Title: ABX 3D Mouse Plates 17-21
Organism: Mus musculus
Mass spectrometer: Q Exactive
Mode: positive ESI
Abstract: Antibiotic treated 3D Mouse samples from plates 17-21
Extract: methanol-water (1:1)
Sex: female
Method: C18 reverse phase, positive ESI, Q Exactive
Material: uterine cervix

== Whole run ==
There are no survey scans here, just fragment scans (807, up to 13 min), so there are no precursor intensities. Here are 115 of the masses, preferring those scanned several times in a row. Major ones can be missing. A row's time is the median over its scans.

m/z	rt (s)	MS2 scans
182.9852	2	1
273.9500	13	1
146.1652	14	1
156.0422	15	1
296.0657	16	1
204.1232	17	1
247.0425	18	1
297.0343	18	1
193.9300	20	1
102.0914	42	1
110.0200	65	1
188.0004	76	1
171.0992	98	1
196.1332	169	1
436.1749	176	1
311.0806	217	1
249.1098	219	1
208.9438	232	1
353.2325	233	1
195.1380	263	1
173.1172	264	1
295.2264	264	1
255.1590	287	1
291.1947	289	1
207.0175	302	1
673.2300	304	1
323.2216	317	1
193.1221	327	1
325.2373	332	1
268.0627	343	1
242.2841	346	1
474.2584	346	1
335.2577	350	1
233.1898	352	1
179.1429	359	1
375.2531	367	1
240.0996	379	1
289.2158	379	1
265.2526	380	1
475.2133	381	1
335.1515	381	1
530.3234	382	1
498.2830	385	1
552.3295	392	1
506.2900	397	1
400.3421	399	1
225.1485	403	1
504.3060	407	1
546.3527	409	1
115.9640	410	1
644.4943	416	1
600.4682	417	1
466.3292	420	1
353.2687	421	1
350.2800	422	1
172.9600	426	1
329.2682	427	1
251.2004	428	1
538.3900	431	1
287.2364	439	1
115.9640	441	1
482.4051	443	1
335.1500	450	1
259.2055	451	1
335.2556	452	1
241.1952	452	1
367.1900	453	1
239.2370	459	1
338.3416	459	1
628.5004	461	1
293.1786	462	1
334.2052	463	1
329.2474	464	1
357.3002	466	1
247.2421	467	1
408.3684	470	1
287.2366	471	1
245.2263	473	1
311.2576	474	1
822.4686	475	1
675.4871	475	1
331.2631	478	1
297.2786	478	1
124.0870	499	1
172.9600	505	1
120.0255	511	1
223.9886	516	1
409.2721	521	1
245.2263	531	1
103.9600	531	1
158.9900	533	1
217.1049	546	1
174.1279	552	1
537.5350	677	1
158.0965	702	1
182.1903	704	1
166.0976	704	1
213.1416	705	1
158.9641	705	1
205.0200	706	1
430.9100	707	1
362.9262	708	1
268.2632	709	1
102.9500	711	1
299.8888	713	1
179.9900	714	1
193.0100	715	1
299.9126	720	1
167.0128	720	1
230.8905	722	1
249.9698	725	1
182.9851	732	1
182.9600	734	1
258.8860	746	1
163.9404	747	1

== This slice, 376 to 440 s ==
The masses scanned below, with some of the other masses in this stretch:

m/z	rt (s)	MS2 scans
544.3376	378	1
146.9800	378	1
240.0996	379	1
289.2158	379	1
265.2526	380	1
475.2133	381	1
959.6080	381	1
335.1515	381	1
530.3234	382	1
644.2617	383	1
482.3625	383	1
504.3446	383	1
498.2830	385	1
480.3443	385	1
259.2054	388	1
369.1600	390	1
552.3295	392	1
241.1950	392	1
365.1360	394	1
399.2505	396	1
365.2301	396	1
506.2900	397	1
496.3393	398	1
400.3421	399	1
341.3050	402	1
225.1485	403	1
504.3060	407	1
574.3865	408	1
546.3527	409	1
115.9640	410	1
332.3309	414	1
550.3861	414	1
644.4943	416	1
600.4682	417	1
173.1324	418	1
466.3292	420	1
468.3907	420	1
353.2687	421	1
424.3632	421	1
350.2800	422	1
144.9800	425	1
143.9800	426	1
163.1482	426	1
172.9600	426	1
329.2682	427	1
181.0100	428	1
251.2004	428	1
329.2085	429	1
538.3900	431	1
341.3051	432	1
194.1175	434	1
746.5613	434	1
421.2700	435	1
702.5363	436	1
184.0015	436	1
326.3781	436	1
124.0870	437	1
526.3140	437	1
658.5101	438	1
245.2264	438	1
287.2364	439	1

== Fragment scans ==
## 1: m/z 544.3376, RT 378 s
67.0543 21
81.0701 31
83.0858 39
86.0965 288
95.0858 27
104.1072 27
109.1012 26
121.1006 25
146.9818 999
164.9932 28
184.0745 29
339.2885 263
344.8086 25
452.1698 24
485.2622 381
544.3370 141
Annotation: Likely the lipid LPC 18:1 (C26H52NO7P, [M+Na]+).

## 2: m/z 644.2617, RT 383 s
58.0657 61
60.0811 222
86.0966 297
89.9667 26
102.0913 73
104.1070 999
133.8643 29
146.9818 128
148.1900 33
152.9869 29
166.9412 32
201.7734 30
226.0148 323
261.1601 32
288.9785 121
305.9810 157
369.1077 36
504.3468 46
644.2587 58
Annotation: Fragments with one fitting formula: 104.1070 C5H14NO+, 102.0913 C5H12NO+, 86.0966 C5H12N+, 60.0811 C3H10N+, 58.0657 C3H8N+.

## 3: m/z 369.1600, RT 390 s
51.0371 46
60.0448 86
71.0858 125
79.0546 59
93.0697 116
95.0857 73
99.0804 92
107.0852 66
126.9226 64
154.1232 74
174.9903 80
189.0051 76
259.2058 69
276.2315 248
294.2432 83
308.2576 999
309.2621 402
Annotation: Fragments with one fitting formula: 99.0804 C6H11O+, 95.0857 C7H11+, 93.0697 C7H9+, 71.0858 C5H11+, 60.0448 C2H6NO+.

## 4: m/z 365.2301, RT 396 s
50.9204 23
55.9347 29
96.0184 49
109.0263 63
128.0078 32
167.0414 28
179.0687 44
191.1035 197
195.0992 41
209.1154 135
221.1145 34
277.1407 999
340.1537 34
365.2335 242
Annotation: A weak lead: FA 18:2;O3 methyl ester, C19H34O5, [M+Na]+. A better scan would help confirm this.

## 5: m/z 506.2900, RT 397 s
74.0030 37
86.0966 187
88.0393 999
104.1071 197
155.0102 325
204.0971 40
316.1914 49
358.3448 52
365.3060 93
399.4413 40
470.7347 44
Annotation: Fragments: 365.3060 C23H41O3+, 155.0102 C3H8O5P+, 104.1071 C5H14NO+, 88.0393 C3H6NO2+, 86.0966 C5H12N+. A weak lead: LPS O-18:3, C24H44NO8P, [M+H]+.

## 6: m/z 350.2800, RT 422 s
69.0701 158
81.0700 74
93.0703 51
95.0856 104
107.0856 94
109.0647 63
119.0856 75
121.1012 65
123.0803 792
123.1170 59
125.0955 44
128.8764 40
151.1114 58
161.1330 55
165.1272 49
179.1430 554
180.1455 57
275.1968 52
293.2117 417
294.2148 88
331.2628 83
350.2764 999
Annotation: Fragments with one fitting formula: 123.0803 C8H11O+, 119.0856 C9H11+, 107.0856 C8H11+, 95.0856 C7H11+, 69.0701 C5H9+.

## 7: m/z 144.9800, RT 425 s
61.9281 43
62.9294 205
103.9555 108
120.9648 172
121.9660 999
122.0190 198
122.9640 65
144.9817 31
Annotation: Likely inorganic or metal-containing ion.

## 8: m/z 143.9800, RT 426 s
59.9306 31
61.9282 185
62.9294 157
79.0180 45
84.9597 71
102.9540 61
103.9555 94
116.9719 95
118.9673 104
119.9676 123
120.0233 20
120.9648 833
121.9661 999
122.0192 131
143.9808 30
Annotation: Likely inorganic or metal-containing ion.

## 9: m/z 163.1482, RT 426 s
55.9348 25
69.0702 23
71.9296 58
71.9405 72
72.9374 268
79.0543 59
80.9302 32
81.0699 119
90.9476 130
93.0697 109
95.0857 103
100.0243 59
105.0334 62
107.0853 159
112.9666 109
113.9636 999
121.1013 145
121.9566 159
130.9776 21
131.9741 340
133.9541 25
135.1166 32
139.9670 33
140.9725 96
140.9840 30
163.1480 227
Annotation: The ion is C12H19+. A better scan would help confirm this. Much of the strong signal is not assigned to this ion.

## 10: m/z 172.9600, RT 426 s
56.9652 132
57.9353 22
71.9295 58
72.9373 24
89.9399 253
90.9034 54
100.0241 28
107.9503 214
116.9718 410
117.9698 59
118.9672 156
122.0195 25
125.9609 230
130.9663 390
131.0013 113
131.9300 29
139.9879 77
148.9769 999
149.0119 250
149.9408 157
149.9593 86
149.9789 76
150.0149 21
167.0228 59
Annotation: Likely inorganic or metal-containing ion.

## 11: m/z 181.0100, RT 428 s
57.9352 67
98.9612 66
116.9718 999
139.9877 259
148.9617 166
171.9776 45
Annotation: Likely inorganic or metal-containing ion.

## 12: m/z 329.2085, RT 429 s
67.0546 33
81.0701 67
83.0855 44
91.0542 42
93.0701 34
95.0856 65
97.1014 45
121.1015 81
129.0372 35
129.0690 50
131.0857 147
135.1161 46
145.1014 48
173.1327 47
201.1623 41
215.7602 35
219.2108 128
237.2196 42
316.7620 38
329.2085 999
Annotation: Best ion formula, uncertain: C19H30NaO3+. A better scan would help confirm this.
Chance of each structure for C19H30O3 [M+Na]+: Oxandrolone, CC12COC(=O)CC1CCC1C2CCC2(C)C1CCC2(C)O (0.33); none of these (0.67)

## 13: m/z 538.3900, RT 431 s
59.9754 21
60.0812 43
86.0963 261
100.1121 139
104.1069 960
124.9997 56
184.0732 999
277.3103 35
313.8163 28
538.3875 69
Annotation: Formula candidates: C34H52NO4+, score 0.36. Fragments with one fitting formula: 104.1069 C5H14NO+, 100.1121 C6H14N+, 86.0963 C5H12N+.

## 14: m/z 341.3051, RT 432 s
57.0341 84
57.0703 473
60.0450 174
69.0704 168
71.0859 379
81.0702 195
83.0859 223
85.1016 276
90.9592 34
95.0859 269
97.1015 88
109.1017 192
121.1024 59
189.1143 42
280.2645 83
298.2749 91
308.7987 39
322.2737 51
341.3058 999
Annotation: Fragments: 85.1016 C6H13+, 71.0859 C5H11+, 57.0703 C4H9+. Likely the lipid MG 18:0 (C21H42O4, [M+H-H2O]+).

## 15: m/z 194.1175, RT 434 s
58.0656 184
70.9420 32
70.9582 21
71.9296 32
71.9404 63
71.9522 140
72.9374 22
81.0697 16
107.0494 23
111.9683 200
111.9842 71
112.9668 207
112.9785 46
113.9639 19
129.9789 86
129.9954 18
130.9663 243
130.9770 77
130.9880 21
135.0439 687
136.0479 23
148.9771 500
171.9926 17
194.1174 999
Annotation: Peaks explained: 135.0439 C8H7O2+, 58.0656 C3H8N+. [M]+ of C11H16NO2; best candidate, uncertain: (4-carboxyphenyl)methyl-trimethylazanium, C[N+](C)(C)Cc1ccc(C(=O)O)cc1.

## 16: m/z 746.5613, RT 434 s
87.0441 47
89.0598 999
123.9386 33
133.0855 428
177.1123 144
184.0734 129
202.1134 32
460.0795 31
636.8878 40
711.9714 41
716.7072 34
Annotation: Fragment formulas: 177.1123 C8H17O4+, 133.0855 C6H13O3+, 89.0598 C4H9O2+, 87.0441 C4H7O2+. Likely formula C37H76O13 ([M+NH4]+, ion C37H80NO13+). Class: Organooxygen compounds.
Chance of each structure for C37H76O13 [M+NH4]+: CCCCCCCCCCCCCOCCOCCOCCOCCOCCOCCOCCOCCOCCOCCOCCOCCO (0.46); CC(C)CCCCCCCCCCOCCOCCOCCOCCOCCOCCOCCOCCOCCOCCOCCOCCO (0.04); none of these (0.50)

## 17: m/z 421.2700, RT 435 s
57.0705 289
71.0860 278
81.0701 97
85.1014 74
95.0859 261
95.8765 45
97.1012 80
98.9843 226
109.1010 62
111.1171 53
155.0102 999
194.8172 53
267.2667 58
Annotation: Fragment formulas: 155.0102 C3H8O5P+, 71.0860 C5H11+, 57.0705 C4H9+. Best ion formula, uncertain: C21H42O6P+.
Chance of each structure for C21H41O6P [M+H]+: CPA(18:0/0:0), CCCCCCCCCCCCCCCCCC(=O)OCC1COP(=O)(O)O1 (0.41); none of these (0.59)

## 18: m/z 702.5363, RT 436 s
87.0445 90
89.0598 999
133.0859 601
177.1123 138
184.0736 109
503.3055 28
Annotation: Fragment formulas: 177.1123 C8H17O4+, 133.0859 C6H13O3+, 89.0598 C4H9O2+, 87.0445 C4H7O2+. Likely formula C35H72O12 ([M+NH4]+, ion C35H76NO12+).
Chance of each structure for C35H72O12 [M+NH4]+: CCCCCCCCCCCCCOCCOCCOCCOCCOCCOCCOCCOCCOCCOCCOCCO (0.46); CC(C)CCCCCCCCCCOCCOCCOCCOCCOCCOCCOCCOCCOCCOCCOCCO (0.04); none of these (0.50)

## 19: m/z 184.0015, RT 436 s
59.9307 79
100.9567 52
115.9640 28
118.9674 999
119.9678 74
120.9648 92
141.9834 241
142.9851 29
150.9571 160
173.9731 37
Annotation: Likely inorganic or metal-containing ion.

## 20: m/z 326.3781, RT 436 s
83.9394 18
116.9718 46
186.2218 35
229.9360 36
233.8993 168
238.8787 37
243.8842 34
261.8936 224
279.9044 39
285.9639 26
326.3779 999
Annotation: Best ion formula, uncertain: C22H48N+.

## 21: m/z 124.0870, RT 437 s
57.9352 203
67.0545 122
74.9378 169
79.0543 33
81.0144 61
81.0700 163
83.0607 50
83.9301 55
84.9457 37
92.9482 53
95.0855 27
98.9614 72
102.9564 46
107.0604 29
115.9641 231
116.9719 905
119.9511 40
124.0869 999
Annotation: Likely inorganic or metal-containing ion.

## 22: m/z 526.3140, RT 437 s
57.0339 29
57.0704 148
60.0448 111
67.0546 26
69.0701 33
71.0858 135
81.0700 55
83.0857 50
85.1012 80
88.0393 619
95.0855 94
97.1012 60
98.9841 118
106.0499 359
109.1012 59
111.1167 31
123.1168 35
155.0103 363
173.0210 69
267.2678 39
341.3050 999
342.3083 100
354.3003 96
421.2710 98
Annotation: Fragment formulas: 341.3050 C21H41O3+, 155.0103 C3H8O5P+, 106.0499 C3H8NO3+, 88.0393 C3H6NO2+, 71.0858 C5H11+, 57.0704 C4H9+. A weak lead: LPS 18:0, C24H48NO9P, [M+H]+.

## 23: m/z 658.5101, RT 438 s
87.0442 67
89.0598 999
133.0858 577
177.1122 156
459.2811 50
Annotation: Assigned product ions: 133.0858 C6H13O3+, 89.0598 C4H9O2+. Likely formula C33H68O11 ([M+NH4]+, ion C33H72NO11+).
Chance of each structure for C33H68O11 [M+NH4]+: C13-Alcohol-10-ethoxylate, CCCCCCCCCCCCCOCCOCCOCCOCCOCCOCCOCCOCCOCCOCCO (0.23); CCCCCCCCCCCC(C)OCCOCCOCCOCCOCCOCCOCCOCCOCCOCCO (0.20); CC(C)CCCCCCCCCCOCCOCCOCCOCCOCCOCCOCCOCCOCCOCCO (0.05); none of these (0.52)

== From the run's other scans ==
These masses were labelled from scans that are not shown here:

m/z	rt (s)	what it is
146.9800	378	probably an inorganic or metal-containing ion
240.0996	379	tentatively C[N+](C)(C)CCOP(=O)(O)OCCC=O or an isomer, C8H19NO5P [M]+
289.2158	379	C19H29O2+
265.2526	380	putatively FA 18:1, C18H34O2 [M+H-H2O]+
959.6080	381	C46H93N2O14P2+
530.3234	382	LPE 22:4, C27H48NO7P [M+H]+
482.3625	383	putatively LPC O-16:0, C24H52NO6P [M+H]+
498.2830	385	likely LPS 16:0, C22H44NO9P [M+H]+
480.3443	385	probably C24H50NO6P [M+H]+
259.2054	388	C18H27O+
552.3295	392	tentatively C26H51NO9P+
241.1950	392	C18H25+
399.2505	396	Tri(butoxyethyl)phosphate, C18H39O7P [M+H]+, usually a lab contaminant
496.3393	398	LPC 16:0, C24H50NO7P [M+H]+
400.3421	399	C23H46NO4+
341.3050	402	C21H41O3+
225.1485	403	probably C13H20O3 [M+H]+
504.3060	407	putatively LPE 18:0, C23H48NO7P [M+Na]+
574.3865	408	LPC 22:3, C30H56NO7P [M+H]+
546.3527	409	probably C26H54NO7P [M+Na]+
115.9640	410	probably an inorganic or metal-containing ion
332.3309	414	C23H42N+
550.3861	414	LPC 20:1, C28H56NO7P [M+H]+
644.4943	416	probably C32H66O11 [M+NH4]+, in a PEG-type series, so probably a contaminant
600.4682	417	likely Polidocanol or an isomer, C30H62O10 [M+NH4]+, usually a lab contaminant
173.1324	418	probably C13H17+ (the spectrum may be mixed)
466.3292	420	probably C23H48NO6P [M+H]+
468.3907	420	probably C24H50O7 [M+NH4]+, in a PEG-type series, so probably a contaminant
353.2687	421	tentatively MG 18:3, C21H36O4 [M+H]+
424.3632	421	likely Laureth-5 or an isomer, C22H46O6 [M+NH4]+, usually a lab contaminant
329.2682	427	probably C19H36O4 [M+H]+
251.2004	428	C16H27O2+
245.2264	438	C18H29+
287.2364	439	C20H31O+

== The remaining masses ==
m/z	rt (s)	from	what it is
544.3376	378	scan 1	likely LPC 18:1, C26H52NO7P [M+Na]+
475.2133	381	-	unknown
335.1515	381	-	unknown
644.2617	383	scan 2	unknown
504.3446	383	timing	probably [M+Na]+ of the molecule that gives 482.3625 (putatively LPC O-16:0)
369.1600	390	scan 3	unknown
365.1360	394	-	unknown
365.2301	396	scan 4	tentatively FA 18:2;O3 methyl ester, C19H34O5 [M+Na]+
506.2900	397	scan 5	tentatively LPS O-18:3, C24H44NO8P [M+H]+
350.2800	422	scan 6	unknown
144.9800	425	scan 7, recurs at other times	probably an inorganic or metal-containing ion (perhaps background, or a peak's tail)
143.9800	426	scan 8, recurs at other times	probably an inorganic or metal-containing ion (perhaps background, or a peak's tail)
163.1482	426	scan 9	probably C12H19+ (the spectrum may be mixed)
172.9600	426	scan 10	probably an inorganic or metal-containing ion
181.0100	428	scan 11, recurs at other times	probably an inorganic or metal-containing ion (perhaps background, or a peak's tail)
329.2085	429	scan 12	tentatively C19H30NaO3+
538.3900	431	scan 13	unknown
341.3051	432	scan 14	likely MG 18:0, C21H42O4 [M+H-H2O]+
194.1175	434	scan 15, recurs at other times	tentatively (4-carboxyphenyl)methyl-trimethylazanium, C11H16NO2 [M]+, usually a lab contaminant (perhaps background, or a peak's tail)
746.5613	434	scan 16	probably C37H76O13 [M+NH4]+
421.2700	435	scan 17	tentatively C21H42O6P+
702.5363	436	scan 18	probably C35H72O12 [M+NH4]+
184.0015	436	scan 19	probably an inorganic or metal-containing ion
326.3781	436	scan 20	tentatively C22H48N+
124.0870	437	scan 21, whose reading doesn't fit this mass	unknown
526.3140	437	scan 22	tentatively LPS 18:0, C24H48NO9P [M+H]+
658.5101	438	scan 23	probably C33H68O11 [M+NH4]+

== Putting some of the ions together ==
- At 383 s, 2 masses probably come from one molecule, putatively LPC O-16:0 (C24H52NO6P): 482.3625 [M+H]+ and 504.3446 [M+Na]+.